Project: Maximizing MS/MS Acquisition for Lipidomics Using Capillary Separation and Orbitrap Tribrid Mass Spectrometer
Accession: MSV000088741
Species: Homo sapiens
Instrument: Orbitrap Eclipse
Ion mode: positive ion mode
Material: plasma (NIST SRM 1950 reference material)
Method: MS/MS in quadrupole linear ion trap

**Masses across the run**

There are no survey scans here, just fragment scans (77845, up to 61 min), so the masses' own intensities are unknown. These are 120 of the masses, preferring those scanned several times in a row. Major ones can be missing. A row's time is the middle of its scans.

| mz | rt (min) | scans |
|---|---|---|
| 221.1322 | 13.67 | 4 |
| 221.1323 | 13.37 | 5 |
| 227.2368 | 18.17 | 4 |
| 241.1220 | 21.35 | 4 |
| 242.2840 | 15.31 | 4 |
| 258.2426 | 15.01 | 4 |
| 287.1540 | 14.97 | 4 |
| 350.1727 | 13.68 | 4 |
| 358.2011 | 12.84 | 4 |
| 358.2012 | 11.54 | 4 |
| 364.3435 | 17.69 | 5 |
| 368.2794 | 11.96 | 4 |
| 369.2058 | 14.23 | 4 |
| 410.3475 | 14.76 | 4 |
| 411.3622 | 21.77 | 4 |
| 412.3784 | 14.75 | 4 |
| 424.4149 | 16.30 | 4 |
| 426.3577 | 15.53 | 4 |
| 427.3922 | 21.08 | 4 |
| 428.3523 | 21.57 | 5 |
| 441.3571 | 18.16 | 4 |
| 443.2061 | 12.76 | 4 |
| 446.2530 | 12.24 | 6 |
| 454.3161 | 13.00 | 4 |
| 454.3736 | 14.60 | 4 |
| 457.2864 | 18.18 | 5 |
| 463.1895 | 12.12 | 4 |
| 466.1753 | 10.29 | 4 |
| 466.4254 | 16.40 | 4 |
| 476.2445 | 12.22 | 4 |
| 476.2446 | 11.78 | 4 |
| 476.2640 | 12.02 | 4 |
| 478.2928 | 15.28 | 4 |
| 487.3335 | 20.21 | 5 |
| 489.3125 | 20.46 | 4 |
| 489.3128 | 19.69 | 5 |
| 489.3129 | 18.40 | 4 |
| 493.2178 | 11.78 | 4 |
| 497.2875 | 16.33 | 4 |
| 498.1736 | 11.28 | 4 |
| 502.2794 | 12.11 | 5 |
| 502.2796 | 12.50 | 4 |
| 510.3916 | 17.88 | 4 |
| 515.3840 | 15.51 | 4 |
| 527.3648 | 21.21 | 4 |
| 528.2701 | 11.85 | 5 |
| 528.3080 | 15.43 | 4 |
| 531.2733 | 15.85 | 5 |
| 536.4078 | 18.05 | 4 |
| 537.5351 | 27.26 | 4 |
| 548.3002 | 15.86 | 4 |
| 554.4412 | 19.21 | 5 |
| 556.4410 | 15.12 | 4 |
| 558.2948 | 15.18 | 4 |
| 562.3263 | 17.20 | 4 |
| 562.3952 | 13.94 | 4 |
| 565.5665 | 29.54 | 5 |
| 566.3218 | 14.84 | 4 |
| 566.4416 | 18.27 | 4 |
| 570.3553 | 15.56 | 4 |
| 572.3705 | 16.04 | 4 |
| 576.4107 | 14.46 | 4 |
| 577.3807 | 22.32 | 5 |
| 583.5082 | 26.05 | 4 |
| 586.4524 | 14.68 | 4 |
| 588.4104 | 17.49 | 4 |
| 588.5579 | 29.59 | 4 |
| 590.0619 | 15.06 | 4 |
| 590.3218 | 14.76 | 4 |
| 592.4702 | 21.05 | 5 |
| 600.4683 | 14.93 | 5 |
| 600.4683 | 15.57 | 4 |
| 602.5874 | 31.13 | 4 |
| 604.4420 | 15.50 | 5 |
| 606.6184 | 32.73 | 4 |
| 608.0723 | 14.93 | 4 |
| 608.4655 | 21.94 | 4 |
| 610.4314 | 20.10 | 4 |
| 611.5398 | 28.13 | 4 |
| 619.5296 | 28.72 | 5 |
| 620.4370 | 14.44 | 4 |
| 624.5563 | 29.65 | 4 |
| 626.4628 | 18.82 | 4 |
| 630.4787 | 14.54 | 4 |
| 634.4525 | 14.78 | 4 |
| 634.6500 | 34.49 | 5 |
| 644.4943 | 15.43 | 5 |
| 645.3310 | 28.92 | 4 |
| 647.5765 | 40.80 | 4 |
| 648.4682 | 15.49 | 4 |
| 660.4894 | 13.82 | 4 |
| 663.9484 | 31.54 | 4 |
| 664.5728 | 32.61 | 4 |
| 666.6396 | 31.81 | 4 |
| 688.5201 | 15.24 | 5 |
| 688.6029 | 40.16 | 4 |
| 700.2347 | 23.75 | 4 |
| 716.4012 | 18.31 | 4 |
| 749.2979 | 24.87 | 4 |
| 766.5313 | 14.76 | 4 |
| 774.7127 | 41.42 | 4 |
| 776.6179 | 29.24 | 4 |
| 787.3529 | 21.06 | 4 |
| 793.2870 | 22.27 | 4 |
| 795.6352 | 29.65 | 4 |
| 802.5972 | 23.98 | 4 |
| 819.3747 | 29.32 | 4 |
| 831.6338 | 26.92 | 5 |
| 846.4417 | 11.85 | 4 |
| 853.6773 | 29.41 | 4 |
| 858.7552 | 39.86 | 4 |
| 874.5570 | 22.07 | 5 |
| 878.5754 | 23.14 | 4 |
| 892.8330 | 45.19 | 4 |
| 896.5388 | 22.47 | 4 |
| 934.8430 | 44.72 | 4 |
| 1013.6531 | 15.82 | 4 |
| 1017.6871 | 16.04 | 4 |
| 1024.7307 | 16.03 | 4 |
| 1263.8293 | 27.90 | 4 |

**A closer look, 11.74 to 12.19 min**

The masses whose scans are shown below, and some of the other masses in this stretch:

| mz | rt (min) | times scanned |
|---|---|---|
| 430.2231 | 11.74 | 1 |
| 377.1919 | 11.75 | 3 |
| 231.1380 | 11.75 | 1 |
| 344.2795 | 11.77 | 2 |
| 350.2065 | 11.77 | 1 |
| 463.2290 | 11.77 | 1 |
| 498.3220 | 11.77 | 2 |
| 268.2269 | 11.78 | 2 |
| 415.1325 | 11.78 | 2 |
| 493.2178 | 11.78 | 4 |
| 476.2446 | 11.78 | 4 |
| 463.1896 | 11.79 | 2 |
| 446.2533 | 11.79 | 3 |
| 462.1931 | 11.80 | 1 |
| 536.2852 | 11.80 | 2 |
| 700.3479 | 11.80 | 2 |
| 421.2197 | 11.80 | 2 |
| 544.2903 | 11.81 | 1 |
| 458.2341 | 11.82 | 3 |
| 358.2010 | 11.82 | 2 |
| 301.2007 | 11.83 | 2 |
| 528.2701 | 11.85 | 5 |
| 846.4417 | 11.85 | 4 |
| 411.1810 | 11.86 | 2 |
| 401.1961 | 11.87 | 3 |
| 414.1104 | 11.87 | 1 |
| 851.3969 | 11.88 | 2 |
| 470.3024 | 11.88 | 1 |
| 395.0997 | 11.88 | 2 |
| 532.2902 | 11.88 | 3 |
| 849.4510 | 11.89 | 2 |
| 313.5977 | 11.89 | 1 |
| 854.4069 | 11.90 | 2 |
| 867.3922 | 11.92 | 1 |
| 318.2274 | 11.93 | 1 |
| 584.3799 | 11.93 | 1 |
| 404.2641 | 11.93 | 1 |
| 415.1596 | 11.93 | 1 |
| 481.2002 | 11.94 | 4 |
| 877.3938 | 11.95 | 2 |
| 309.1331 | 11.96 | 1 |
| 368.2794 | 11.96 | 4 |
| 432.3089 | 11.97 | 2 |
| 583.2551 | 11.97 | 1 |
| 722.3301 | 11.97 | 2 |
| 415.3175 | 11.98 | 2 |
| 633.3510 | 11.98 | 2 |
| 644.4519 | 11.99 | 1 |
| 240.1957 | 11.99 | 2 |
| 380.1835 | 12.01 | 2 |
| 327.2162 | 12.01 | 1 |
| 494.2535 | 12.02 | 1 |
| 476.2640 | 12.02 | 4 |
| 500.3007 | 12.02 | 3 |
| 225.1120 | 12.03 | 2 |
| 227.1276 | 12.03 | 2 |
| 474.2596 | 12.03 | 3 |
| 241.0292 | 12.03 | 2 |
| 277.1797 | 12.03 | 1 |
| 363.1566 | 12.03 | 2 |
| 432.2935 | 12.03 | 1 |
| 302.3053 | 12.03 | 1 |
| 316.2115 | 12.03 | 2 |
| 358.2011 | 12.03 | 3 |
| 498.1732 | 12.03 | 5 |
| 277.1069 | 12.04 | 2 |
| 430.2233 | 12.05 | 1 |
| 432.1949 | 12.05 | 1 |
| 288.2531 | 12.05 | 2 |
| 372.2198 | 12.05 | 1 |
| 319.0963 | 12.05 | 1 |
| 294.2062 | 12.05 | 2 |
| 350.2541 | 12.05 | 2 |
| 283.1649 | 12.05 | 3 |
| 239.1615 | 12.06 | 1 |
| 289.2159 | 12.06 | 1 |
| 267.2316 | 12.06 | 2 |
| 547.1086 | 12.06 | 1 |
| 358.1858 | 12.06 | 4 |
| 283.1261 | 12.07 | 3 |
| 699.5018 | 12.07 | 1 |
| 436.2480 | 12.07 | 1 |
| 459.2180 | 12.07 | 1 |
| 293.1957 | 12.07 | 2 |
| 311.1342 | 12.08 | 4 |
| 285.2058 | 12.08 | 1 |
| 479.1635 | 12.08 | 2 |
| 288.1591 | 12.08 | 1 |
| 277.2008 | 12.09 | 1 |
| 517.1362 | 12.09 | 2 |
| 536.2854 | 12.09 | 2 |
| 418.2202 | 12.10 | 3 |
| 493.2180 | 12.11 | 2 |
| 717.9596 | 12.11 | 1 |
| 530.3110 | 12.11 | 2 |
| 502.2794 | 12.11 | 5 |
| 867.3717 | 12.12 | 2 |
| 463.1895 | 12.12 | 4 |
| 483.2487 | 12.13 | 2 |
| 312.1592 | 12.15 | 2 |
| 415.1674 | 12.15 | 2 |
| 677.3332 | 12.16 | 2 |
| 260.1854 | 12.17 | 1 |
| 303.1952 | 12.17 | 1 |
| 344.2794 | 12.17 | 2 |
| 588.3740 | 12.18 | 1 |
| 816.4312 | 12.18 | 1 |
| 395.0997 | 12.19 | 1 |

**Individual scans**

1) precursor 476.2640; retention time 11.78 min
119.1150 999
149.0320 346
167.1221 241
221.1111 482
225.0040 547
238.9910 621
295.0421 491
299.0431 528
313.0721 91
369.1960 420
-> Likely siloxane background ion. A better scan would help confirm this. (p = 0.93)

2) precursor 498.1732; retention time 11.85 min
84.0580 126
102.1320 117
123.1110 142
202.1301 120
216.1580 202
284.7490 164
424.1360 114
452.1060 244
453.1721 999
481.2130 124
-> Tentative composition C24H29NNaO9+.

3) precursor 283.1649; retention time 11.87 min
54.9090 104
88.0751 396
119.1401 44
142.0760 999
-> Tentative composition C14H23N2O4+. A better scan would help confirm this. Much of the strong signal is not assigned to this ion.

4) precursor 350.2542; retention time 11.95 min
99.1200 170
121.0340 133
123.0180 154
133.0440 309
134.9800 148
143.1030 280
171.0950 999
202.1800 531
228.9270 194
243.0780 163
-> Unknown.

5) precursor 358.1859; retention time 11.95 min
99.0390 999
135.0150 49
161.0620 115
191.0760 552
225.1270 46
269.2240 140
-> The ion is C17H28NO7+. A better scan would help confirm this. Much of the strong signal is not assigned to this ion.

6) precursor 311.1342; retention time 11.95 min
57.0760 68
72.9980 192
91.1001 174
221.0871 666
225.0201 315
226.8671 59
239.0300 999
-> Likely siloxane background ion. A better scan would help confirm this. (p = 0.93)

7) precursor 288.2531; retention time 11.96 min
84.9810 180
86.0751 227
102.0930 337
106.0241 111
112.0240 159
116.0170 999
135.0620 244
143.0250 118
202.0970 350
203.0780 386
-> Tentative composition C16H34NO3+.

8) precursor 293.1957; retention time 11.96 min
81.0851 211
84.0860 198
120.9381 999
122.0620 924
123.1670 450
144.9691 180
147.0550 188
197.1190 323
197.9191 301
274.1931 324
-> No annotation.

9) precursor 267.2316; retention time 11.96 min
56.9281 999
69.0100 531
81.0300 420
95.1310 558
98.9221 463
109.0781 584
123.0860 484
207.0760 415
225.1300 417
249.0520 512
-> Tentative composition C17H31O2+. A better scan would help confirm this. Much of the strong signal is not assigned to this ion.

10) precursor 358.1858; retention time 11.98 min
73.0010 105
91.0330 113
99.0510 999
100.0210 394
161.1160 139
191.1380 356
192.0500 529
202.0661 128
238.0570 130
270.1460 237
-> Tentative composition C17H28NO7+. A better scan would help confirm this. Much of the strong signal is not assigned to this ion.

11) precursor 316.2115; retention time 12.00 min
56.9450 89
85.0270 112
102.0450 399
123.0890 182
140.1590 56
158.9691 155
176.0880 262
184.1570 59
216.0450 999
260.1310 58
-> The ion is C16H30NO5+. A better scan would help confirm this. Much of the strong signal is not assigned to this ion.

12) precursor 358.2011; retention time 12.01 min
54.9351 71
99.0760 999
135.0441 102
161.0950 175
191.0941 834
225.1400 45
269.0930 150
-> Tentative composition C21H28NO4+. Much of the strong signal is not assigned to this ion.

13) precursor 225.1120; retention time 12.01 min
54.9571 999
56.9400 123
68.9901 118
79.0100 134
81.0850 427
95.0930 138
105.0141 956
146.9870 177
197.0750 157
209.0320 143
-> The ion is C12H17O4+. A better scan would help confirm this.

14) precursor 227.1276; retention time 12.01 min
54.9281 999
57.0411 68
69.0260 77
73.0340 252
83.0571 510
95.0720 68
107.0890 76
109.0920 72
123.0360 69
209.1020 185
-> Tentative composition C12H19O4+. A better scan would help confirm this. Much of the strong signal is not assigned to this ion.

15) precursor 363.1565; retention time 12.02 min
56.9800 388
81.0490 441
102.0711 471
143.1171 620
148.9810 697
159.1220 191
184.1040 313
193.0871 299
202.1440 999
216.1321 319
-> Tentative composition C21H24NaO4+. This ion alone may not settle the call. Much of the strong signal is not assigned to this ion.

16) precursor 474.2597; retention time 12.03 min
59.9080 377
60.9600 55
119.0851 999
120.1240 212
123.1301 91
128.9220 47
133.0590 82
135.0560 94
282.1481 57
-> Tentative composition C25H36N3O6+. (p = 0.56).
Assigned peaks:
282.1481: C18H20NO2+
119.0851: C9H11+

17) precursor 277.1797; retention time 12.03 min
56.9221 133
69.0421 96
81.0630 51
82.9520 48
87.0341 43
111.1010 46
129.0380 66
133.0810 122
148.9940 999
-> Tentative composition C17H25O3+. This ion alone may not settle the call. Much of the strong signal is not assigned to this ion.

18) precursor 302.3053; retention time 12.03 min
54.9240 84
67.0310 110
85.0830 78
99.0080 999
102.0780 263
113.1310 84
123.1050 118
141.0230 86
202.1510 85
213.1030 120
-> Tentative composition C18H40NO2+. Much of the strong signal is not assigned to this ion.

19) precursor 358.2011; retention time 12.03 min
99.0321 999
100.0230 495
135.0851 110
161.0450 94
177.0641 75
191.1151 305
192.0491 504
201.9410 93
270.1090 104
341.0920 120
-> Tentative composition C21H28NO4+. Much of the strong signal is not assigned to this ion.

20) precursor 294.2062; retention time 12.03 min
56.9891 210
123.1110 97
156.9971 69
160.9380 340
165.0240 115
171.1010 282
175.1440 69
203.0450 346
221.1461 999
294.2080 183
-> Tentative composition C17H28NO3+. Much of the strong signal is not assigned to this ion.

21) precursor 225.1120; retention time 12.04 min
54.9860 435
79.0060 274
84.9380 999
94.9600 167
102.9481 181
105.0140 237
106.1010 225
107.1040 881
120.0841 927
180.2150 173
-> The ion is C12H17O4+. A better scan would help confirm this. Much of the strong signal is not assigned to this ion.

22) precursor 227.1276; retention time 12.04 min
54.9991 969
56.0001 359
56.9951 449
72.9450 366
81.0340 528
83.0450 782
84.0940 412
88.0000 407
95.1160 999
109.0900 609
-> Tentative composition C12H19O4+. A better scan would help confirm this. Much of the strong signal is not assigned to this ion.

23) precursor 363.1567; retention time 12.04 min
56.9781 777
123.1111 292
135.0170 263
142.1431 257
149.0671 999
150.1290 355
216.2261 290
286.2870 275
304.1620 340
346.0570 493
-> Tentative composition C21H24NaO4+. This ion alone may not settle the call. Much of the strong signal is not assigned to this ion.

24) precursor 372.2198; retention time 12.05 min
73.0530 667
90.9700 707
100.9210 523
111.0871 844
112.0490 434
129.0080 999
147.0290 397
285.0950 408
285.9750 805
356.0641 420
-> No confident match or formula.

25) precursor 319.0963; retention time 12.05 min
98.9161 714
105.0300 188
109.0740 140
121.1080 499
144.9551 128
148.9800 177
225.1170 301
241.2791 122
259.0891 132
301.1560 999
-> Unassigned.

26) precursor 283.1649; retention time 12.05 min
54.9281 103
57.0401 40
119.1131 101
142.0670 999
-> Tentative composition C14H23N2O4+. A better scan would help confirm this. Much of the strong signal is not assigned to this ion.

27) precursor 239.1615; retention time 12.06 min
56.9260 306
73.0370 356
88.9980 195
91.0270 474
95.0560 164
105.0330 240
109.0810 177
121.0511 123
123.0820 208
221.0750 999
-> Unassigned.

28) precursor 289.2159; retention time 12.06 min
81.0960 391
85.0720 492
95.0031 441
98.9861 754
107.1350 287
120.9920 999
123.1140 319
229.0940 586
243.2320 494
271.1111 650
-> Unassigned.

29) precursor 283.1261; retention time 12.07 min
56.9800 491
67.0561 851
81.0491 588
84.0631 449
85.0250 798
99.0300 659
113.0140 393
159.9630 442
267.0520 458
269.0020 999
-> No confident match or formula.

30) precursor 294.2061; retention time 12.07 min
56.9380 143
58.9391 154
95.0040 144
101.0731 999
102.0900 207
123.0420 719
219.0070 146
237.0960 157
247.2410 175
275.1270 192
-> Tentative composition C17H28NO3+. Much of the strong signal is not assigned to this ion.

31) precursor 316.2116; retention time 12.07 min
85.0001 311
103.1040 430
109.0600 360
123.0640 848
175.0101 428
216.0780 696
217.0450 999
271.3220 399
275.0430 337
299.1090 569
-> The ion is C16H30NO5+. A better scan would help confirm this. Much of the strong signal is not assigned to this ion.

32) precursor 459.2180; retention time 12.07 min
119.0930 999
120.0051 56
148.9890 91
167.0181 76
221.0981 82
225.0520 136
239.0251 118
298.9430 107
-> Likely siloxane background ion. A better scan would help confirm this. (p = 0.93)

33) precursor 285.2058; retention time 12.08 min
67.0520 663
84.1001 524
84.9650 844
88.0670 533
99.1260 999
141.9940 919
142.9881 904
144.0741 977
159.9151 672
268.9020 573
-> Unassigned.

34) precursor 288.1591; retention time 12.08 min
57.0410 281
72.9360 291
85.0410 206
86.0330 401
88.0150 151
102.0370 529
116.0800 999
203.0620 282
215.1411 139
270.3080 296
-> Tentative composition C17H22NO3+.

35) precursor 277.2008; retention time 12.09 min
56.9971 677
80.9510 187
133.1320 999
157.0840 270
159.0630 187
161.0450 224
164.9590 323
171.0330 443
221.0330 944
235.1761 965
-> Unassigned.

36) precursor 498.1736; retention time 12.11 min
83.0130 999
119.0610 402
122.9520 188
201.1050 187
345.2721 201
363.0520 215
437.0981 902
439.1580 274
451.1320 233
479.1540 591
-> Unassigned.

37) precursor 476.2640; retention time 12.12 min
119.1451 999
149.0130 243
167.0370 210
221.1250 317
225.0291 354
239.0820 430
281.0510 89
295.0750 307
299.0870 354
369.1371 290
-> Likely siloxane background ion. A better scan would help confirm this. (p = 0.93)

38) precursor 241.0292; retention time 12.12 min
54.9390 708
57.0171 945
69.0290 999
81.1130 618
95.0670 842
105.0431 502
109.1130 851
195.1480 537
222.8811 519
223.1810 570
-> Not annotated.

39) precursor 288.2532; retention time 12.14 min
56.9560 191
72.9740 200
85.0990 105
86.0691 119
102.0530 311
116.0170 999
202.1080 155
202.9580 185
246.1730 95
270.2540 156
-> Tentative composition C16H34NO3+.

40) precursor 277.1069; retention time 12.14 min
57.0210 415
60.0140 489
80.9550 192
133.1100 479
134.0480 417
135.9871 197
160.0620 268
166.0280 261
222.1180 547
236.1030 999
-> Tentative composition C15H17O5+. A better scan would help confirm this. Much of the strong signal is not assigned to this ion.

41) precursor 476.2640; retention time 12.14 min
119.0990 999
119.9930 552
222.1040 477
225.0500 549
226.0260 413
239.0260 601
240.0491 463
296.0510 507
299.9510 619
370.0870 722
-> Likely siloxane background ion. A better scan would help confirm this. (p = 0.93)

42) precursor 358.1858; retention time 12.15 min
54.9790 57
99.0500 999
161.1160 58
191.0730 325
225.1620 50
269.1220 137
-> The ion is C17H28NO7+. A better scan would help confirm this. Much of the strong signal is not assigned to this ion.

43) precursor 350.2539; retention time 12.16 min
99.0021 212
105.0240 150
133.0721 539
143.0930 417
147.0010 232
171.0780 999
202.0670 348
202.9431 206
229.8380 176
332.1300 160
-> No confident match or formula.

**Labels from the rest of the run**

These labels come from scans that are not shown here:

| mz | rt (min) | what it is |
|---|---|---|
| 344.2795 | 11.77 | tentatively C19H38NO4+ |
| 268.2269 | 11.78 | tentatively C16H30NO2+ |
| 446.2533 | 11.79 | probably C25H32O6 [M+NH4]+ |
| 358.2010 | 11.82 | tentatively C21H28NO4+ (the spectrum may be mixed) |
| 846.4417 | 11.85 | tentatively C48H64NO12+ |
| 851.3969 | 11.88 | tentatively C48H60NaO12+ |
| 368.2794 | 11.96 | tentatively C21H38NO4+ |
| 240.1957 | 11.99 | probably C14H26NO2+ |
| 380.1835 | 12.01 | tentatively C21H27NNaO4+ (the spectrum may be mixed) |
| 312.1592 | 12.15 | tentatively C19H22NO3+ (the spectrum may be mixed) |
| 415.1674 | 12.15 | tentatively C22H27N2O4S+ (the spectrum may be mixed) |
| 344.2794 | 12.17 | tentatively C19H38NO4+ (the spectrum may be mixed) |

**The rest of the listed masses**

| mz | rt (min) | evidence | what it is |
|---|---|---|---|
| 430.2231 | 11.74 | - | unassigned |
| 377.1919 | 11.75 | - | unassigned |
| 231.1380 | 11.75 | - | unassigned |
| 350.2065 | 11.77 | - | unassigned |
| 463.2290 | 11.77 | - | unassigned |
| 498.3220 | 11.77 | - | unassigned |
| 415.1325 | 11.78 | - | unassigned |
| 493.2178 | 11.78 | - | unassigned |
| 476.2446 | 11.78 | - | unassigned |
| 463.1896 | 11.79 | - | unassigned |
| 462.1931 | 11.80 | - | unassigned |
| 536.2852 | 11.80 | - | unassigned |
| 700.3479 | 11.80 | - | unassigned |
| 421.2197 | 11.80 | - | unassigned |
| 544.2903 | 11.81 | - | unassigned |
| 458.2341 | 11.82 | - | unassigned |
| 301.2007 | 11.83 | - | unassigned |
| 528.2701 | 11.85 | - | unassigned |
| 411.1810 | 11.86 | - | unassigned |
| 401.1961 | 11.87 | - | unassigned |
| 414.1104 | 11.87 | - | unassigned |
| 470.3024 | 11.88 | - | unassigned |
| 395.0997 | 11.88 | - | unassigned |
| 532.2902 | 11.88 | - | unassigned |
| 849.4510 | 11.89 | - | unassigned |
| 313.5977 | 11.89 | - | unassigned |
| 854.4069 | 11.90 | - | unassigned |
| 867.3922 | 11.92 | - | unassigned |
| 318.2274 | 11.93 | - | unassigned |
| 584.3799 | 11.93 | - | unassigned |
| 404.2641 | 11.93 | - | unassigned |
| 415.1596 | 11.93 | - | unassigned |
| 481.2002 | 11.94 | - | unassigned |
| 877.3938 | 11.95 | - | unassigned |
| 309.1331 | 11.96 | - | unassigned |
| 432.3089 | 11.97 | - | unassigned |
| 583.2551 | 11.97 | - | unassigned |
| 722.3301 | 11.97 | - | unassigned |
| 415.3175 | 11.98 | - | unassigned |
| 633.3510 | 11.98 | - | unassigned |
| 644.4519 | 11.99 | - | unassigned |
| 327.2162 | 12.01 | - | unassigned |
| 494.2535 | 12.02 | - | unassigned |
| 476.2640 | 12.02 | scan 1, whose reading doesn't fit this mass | unassigned |
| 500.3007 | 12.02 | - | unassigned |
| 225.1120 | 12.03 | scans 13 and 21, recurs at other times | probably C12H17O4+ (perhaps background, or a peak's tail) |
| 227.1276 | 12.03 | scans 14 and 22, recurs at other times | tentatively C12H19O4+ (the spectrum may be mixed) (perhaps background, or a peak's tail) |
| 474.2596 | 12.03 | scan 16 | tentatively C25H36N3O6+ |
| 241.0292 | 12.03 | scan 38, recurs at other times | unassigned (perhaps background, or a peak's tail) |
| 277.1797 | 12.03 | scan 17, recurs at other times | tentatively C17H25O3+ (the spectrum may be mixed) (perhaps background, or a peak's tail) |
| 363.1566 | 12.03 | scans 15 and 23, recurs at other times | tentatively C21H24NaO4+ (the spectrum may be mixed) (perhaps background, or a peak's tail) |
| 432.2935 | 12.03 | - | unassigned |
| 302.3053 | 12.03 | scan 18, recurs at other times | tentatively C18H40NO2+ (the spectrum may be mixed) (perhaps background, or a peak's tail) |
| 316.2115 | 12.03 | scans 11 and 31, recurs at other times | probably C16H30NO5+ (the spectrum may be mixed) (perhaps background, or a peak's tail) |
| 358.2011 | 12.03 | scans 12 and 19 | tentatively C21H28NO4+ (the spectrum may be mixed) |
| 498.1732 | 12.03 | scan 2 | tentatively C24H29NNaO9+ |
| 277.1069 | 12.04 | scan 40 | tentatively C15H17O5+ (the spectrum may be mixed) |
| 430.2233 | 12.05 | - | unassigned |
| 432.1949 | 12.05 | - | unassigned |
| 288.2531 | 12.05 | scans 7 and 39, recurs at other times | tentatively C16H34NO3+ (perhaps background, or a peak's tail) |
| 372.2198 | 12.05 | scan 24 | unassigned |
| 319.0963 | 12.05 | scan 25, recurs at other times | unassigned (perhaps background, or a peak's tail) |
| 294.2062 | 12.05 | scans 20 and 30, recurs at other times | tentatively C17H28NO3+ (the spectrum may be mixed) (perhaps background, or a peak's tail) |
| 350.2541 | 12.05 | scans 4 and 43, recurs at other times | unassigned (perhaps background, or a peak's tail) |
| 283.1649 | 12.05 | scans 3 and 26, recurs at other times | tentatively C14H23N2O4+ (the spectrum may be mixed) (perhaps background, or a peak's tail) |
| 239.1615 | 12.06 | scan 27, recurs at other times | unassigned (perhaps background, or a peak's tail) |
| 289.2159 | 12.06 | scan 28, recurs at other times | unassigned (perhaps background, or a peak's tail) |
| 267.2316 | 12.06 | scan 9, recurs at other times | tentatively C17H31O2+ (the spectrum may be mixed) (perhaps background, or a peak's tail) |
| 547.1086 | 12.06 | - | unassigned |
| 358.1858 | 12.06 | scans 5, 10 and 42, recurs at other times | probably C17H28NO7+ (the spectrum may be mixed) (perhaps background, or a peak's tail) |
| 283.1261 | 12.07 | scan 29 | unassigned |
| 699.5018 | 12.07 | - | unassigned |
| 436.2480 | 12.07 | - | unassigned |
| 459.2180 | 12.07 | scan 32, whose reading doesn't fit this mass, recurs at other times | unassigned (perhaps background, or a peak's tail) |
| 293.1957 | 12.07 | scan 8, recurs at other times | unassigned (perhaps background, or a peak's tail) |
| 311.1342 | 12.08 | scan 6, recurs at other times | probably a siloxane background ion (perhaps background, or a peak's tail) |
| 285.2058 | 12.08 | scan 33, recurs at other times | unassigned (perhaps background, or a peak's tail) |
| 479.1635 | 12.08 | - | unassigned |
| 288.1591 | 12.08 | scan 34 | tentatively C17H22NO3+ |
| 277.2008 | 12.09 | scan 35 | unassigned |
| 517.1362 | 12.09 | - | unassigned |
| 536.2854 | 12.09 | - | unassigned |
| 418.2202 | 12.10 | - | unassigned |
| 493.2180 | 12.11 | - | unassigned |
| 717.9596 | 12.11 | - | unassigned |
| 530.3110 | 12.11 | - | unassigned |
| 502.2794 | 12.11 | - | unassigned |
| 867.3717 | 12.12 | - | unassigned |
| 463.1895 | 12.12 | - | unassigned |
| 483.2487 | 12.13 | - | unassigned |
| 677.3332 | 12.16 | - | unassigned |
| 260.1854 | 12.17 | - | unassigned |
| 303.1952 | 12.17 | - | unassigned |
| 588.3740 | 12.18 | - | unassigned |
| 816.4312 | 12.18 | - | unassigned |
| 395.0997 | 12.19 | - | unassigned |